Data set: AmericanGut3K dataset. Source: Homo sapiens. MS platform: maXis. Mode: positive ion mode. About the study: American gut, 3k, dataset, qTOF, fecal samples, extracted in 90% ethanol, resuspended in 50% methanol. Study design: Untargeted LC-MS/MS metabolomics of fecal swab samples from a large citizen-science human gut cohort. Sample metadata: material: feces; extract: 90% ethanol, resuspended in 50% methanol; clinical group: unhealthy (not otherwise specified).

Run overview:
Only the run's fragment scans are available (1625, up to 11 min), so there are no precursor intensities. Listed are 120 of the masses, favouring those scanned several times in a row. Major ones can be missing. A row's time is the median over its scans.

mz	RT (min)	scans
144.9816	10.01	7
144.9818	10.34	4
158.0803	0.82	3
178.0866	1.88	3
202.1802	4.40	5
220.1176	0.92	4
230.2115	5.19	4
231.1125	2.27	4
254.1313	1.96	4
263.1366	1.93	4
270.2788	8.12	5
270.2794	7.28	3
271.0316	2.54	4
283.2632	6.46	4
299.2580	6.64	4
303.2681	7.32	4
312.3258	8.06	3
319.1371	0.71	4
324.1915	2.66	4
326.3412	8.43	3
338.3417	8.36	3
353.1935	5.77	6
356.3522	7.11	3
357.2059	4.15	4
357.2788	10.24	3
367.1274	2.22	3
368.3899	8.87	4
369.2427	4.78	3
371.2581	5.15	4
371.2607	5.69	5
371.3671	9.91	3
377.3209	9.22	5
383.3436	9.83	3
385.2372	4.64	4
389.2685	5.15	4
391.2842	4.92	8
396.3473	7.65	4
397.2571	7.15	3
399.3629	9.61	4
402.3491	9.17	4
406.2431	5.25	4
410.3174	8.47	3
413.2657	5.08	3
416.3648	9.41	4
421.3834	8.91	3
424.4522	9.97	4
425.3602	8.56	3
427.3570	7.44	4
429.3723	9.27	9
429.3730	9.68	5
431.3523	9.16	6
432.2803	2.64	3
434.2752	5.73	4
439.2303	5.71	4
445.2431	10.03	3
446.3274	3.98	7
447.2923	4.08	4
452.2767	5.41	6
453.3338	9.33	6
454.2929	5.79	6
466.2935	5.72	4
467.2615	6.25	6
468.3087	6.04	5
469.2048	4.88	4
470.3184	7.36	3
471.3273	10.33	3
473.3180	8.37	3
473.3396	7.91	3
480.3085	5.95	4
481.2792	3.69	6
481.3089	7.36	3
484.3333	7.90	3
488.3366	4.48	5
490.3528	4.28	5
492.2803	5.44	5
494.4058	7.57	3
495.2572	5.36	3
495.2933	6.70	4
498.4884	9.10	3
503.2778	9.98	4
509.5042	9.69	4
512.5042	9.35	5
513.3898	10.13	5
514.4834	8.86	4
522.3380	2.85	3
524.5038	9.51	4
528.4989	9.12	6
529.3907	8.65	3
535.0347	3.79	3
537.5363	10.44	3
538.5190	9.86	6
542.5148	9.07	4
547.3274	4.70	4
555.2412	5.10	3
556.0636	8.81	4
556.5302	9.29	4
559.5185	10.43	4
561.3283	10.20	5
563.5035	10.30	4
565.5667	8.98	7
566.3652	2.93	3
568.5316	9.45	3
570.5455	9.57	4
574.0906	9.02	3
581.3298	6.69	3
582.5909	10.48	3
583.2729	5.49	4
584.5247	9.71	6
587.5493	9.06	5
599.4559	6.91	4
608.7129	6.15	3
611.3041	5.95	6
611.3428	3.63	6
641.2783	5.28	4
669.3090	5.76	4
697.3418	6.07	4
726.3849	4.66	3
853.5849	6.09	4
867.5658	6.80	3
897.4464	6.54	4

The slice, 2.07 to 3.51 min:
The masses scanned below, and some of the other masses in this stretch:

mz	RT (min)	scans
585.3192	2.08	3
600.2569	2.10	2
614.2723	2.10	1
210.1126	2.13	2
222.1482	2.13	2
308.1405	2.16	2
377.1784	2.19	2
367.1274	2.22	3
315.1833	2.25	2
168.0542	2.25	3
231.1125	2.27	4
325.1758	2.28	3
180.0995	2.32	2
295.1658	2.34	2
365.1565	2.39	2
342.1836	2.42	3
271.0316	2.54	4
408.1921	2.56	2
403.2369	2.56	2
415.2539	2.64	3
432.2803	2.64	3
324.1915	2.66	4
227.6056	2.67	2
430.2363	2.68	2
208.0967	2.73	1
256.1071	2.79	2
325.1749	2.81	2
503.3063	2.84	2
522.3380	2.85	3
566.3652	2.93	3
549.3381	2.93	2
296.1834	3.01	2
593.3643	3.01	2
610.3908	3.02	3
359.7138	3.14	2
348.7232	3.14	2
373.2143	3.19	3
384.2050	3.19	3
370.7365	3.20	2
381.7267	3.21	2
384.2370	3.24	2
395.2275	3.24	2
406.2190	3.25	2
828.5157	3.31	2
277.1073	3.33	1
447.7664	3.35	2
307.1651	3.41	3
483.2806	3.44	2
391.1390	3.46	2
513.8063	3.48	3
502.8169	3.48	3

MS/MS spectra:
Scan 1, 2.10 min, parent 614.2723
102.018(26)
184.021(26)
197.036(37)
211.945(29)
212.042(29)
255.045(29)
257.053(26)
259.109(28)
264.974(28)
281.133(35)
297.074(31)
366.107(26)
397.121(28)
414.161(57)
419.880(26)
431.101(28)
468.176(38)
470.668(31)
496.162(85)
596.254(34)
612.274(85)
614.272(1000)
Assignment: Small ions: 102.018 C3H4NO3+. Formula: undetermined. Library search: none.

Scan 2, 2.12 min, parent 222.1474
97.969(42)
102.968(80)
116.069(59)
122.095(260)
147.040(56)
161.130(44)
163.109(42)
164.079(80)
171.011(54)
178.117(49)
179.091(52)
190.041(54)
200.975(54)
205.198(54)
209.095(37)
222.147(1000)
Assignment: Best ion formula, uncertain: C13H20NO2+. This scan alone may not settle the call.

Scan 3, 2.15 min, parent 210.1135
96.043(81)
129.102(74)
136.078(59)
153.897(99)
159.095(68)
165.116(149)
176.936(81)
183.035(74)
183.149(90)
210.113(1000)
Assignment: Best ion formula, uncertain: C11H16NO3+. This scan alone may not settle the call.

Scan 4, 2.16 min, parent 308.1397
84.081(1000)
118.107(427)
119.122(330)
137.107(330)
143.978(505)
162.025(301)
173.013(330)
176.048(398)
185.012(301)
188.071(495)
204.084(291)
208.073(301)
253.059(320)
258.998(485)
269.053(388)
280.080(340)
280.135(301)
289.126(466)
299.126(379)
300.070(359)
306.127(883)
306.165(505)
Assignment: Small ions: 137.107 C8H13N2+, 84.081 C5H10N+. Often a marker: 84.081 (lysine or pipecolate immonium); isomers are possible. Formula: undetermined. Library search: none.

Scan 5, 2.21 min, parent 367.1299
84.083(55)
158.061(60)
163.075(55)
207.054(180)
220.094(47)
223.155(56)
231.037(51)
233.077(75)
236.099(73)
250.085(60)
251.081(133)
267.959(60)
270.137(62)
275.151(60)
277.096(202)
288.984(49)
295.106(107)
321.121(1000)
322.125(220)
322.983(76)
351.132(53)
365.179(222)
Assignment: Ion C20H19N2O5+, likely [M+H]+ of C20H18N2O5; structure open. This scan alone may not settle the call.
Peaks:
163.075: C10H11O2+
207.054: C13H7N2O+
250.085: C16H12NO2+
251.081: C15H11N2O2+
277.096: C17H13N2O2+ (loss of C3H6O3)
295.106: C17H15N2O3+ (loss of C3H4O2)
321.121: C19H17N2O3+ (loss of CH2O2)

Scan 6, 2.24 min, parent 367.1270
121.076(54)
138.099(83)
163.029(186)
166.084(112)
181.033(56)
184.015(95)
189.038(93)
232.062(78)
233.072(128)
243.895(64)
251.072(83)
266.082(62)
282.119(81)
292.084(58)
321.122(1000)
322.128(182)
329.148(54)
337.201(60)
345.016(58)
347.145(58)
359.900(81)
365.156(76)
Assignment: Ion C20H19N2O5+, likely [M+H]+ of C20H18N2O5; structure open. This scan alone may not settle the call.
Peaks:
121.076: C7H9N2+
266.082: C16H12NO3+
321.122: C19H17N2O3+ (loss of CH2O2)

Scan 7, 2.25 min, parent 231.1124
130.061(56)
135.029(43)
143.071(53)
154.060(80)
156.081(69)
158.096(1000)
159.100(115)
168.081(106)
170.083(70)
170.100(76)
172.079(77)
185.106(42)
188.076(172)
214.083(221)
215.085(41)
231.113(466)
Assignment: Likely Tetrahydroharman-3-carboxylic acid, CC1NC(C(=O)O)Cc2c1[nH]c1ccccc21 (C13H14N2O2, [M+H]+). Likely class: Harmala alkaloids. This scan alone may not settle the call.
Peaks:
156.081: C11H10N+ (loss of C2H5NO2)
158.096: C11H12N+ (loss of C2H3NO2)
168.081: C12H10N+ (loss of CH5NO2)
231.113: precursor
Ranked candidates for C13H14N2O2 [M+H]+:
Tetrahydroharman-3-carboxylic acid, CC1NC(C(=O)O)Cc2c1[nH]c1ccccc21 (77%)
something else (23%)

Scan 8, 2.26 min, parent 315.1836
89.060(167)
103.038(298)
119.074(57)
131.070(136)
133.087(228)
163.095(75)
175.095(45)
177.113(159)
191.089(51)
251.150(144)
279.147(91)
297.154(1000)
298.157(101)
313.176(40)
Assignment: Probably not a sample metabolite as such: magnesium adduct ion, MgC15H31O3S+.

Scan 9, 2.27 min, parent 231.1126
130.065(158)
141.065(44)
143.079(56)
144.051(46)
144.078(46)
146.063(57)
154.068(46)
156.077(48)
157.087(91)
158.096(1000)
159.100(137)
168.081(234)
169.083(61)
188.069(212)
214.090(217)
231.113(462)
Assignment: [M+H]+ of C13H14N2O2; best candidate, uncertain: Tetrahydroharman-3-carboxylic acid, CC1NC(C(=O)O)Cc2c1[nH]c1ccccc21. Likely class: Harmala alkaloids. This scan alone may not settle the call.
Peaks:
130.065: C9H8N+
141.065: C6H9N2O2+ (loss of C7H6)
158.096: C11H12N+ (loss of C2H3NO2)
168.081: C12H10N+ (loss of CH5NO2)
231.113: precursor
Ranked candidates for C13H14N2O2 [M+H]+:
Tetrahydroharman-3-carboxylic acid, CC1NC(C(=O)O)Cc2c1[nH]c1ccccc21 (68%)
CC1c2c([nH]c3ccccc23)CNC1C(=O)O (3%)
something else (29%)

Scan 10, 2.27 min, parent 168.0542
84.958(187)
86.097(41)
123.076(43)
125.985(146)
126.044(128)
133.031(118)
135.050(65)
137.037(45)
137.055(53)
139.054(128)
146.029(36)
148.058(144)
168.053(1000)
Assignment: Losses from the precursor: C2H2O to 126.044. Formula: undetermined. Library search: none.

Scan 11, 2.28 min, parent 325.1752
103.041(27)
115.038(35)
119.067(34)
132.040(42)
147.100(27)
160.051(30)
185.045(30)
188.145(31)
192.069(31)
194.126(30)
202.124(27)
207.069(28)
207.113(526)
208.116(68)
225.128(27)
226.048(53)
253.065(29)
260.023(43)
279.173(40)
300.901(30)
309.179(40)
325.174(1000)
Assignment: Best ion formula, uncertain: C16H25N2O5+. This scan alone may not settle the call.
Peaks:
115.038: C5H7O3+
147.100: C7H15O3+
207.113: C11H15N2O2+
325.174: precursor

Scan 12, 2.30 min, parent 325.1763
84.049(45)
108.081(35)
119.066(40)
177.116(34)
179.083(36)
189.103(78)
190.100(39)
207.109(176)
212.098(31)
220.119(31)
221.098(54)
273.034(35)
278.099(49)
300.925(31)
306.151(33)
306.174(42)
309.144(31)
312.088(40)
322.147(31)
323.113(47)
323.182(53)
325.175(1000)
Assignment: Best ion formula, uncertain: C16H25N2O5+. This scan alone may not settle the call.

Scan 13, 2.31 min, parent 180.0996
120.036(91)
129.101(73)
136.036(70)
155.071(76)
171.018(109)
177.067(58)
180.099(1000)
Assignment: Best ion formula, uncertain: C8H15NNaO2+. This scan alone may not settle the call.

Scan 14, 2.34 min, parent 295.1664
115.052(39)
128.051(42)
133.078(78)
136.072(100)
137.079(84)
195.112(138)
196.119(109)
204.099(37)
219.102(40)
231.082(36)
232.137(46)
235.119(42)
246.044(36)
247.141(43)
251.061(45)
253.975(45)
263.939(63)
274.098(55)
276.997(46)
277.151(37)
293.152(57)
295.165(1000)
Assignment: Composition C15H23N2O4+; not identified further. This scan alone may not settle the call.

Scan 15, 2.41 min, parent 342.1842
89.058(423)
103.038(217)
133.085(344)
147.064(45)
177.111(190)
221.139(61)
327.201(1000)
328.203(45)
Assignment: Probably not a sample metabolite as such: magnesium adduct ion, MgC18H28N3S+.

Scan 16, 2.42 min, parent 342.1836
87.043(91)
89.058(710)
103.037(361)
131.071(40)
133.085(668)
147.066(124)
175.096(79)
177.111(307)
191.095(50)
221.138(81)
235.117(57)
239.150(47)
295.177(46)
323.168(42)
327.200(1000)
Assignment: Probably not a sample metabolite as such: magnesium adduct ion, MgC18H28N3S+.

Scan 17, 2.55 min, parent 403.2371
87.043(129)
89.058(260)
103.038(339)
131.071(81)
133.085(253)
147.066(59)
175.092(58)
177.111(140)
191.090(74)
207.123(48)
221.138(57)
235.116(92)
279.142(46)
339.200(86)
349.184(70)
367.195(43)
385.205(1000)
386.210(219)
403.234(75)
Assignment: Probably not a sample metabolite as such: magnesium adduct ion, MgC14H36N4O6Na+.

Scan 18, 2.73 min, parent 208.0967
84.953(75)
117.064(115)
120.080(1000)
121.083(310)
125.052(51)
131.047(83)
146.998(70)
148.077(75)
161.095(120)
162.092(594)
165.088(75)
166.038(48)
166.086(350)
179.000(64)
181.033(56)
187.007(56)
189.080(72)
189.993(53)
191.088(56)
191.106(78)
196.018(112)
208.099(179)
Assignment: Ion C11H14NO3+, likely [M+H]+ of C11H13NO3; structure open. Likely class: Carboxylic acids and derivatives.
Peaks:
120.080: C8H10N+ (loss of C3H4O3)
166.086: C9H12NO2+ (loss of C2H2O)
208.099: precursor
Ranked candidates for C11H13NO3 [M+H]+:
N-acetylphenylalanine, CC(=O)NC(Cc1ccccc1)C(=O)O (43%)
something else (57%)

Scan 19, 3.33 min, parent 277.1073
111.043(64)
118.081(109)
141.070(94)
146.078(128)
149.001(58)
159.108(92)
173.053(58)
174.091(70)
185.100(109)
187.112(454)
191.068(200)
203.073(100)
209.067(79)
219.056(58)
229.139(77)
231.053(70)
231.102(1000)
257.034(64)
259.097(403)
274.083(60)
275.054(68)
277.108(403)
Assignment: Ion C15H17O5+, likely [M+H]+ of C15H16O5; structure open.
Peaks:
111.043: C6H7O2+
141.070: C11H9+
187.112: C13H15O+ (loss of C2H2O4)
231.102: C14H15O3+ (loss of CH2O2)
259.097: C15H15O4+ (loss of H2O)
277.108: precursor

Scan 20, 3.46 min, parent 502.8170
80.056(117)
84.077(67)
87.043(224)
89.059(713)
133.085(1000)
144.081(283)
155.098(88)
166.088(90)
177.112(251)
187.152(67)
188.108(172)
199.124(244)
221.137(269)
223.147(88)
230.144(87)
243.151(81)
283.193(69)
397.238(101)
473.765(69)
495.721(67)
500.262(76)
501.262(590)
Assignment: Small ions: 144.081 C10H10N+, 89.059 C4H9O2+. Often a marker: 89.059 (polyethylene glycol unit); isomers are possible. Formula: undetermined. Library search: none.

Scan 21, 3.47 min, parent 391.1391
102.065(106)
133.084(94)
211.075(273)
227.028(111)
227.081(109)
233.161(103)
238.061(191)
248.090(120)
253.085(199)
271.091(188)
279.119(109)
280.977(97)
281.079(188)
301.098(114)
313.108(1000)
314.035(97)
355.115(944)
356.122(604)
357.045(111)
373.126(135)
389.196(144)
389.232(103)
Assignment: Ion C20H23O8+, likely [M+H]+ of C20H22O8; structure open.
Peaks:
211.075: C14H11O2+
238.061: C15H10O3+•
253.085: C16H13O3+
281.079: C17H13O4+
313.108: C18H17O5+ (loss of C2H6O3)
355.115: C20H19O6+ (loss of 2 H2O)
373.126: C20H21O7+ (loss of H2O)

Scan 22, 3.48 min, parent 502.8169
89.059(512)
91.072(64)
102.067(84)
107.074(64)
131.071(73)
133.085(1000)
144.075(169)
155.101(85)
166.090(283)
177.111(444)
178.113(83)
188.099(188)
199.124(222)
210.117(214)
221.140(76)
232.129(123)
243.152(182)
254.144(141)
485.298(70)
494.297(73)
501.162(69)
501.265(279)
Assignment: Small ions: 131.071 C6H11O3+, 89.059 C4H9O2+. Often a marker: 89.059 (polyethylene glycol unit); isomers are possible. Formula: undetermined. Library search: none.

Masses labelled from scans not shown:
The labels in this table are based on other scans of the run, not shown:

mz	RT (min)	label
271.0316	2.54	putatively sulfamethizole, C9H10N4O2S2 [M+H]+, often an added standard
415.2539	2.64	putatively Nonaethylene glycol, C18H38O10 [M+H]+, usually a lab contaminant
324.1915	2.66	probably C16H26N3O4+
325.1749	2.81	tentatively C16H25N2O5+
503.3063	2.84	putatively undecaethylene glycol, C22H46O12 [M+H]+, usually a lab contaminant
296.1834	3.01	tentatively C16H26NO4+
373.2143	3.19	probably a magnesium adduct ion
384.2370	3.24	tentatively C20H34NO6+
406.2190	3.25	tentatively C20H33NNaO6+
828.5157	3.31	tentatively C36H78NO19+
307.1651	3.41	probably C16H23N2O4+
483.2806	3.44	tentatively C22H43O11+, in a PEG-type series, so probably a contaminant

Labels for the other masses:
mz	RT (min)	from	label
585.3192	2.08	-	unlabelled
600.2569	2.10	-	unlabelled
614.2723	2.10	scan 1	unlabelled
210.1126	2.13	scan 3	tentatively C11H16NO3+
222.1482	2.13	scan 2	tentatively C13H20NO2+
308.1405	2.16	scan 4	unlabelled
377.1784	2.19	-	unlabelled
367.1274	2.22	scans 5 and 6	probably C20H18N2O5 [M+H]+
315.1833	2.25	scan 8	probably a magnesium adduct ion, in a PEG-type series, so probably a contaminant
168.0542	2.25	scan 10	unlabelled
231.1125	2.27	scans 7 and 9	likely Tetrahydroharman-3-carboxylic acid, C13H14N2O2 [M+H]+
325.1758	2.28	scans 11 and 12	tentatively C16H25N2O5+
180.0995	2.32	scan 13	tentatively C8H15NNaO2+
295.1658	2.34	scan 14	probably C15H23N2O4+
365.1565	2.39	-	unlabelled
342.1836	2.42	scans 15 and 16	probably a magnesium adduct ion, in a PEG-type series, so probably a contaminant
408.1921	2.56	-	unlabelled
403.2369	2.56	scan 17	probably a magnesium adduct ion, in a PEG-type series, so probably a contaminant
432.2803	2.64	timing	probably [M+NH4]+ of the molecule that gives 415.2539 (putatively Nonaethylene glycol), usually a lab contaminant
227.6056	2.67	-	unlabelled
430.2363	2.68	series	probably a PEG-type polymer or detergent, one of a series 44.026 Da apart in neutral mass
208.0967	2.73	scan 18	probably C11H13NO3 [M+H]+
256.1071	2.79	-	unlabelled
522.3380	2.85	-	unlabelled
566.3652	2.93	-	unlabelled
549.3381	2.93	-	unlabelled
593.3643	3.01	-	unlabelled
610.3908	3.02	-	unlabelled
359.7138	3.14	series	probably a PEG-type polymer or detergent, one of a series 44.026 Da apart in neutral mass
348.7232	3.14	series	probably a PEG-type polymer or detergent, one of a series 44.026 Da apart in neutral mass
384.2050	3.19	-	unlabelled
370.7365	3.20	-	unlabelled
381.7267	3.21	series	probably a PEG-type polymer or detergent, one of a series 44.026 Da apart in neutral mass
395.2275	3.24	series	probably a PEG-type polymer or detergent, one of a series 44.026 Da apart in neutral mass
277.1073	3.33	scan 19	probably C15H16O5 [M+H]+
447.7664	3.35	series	probably a PEG-type polymer or detergent, one of a series 44.026 Da apart in neutral mass
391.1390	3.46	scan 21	probably C20H22O8 [M+H]+
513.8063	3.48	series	probably a PEG-type polymer or detergent, one of a series 44.026 Da apart in neutral mass
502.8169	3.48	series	probably a PEG-type polymer or detergent, one of a series 44.026 Da apart in neutral mass

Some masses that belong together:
- At 2.64 min, 2 masses probably come from one molecule, putatively Nonaethylene glycol (C18H38O10), usually a lab contaminant: 415.2539 [M+H]+ and 432.2803 [M+NH4]+.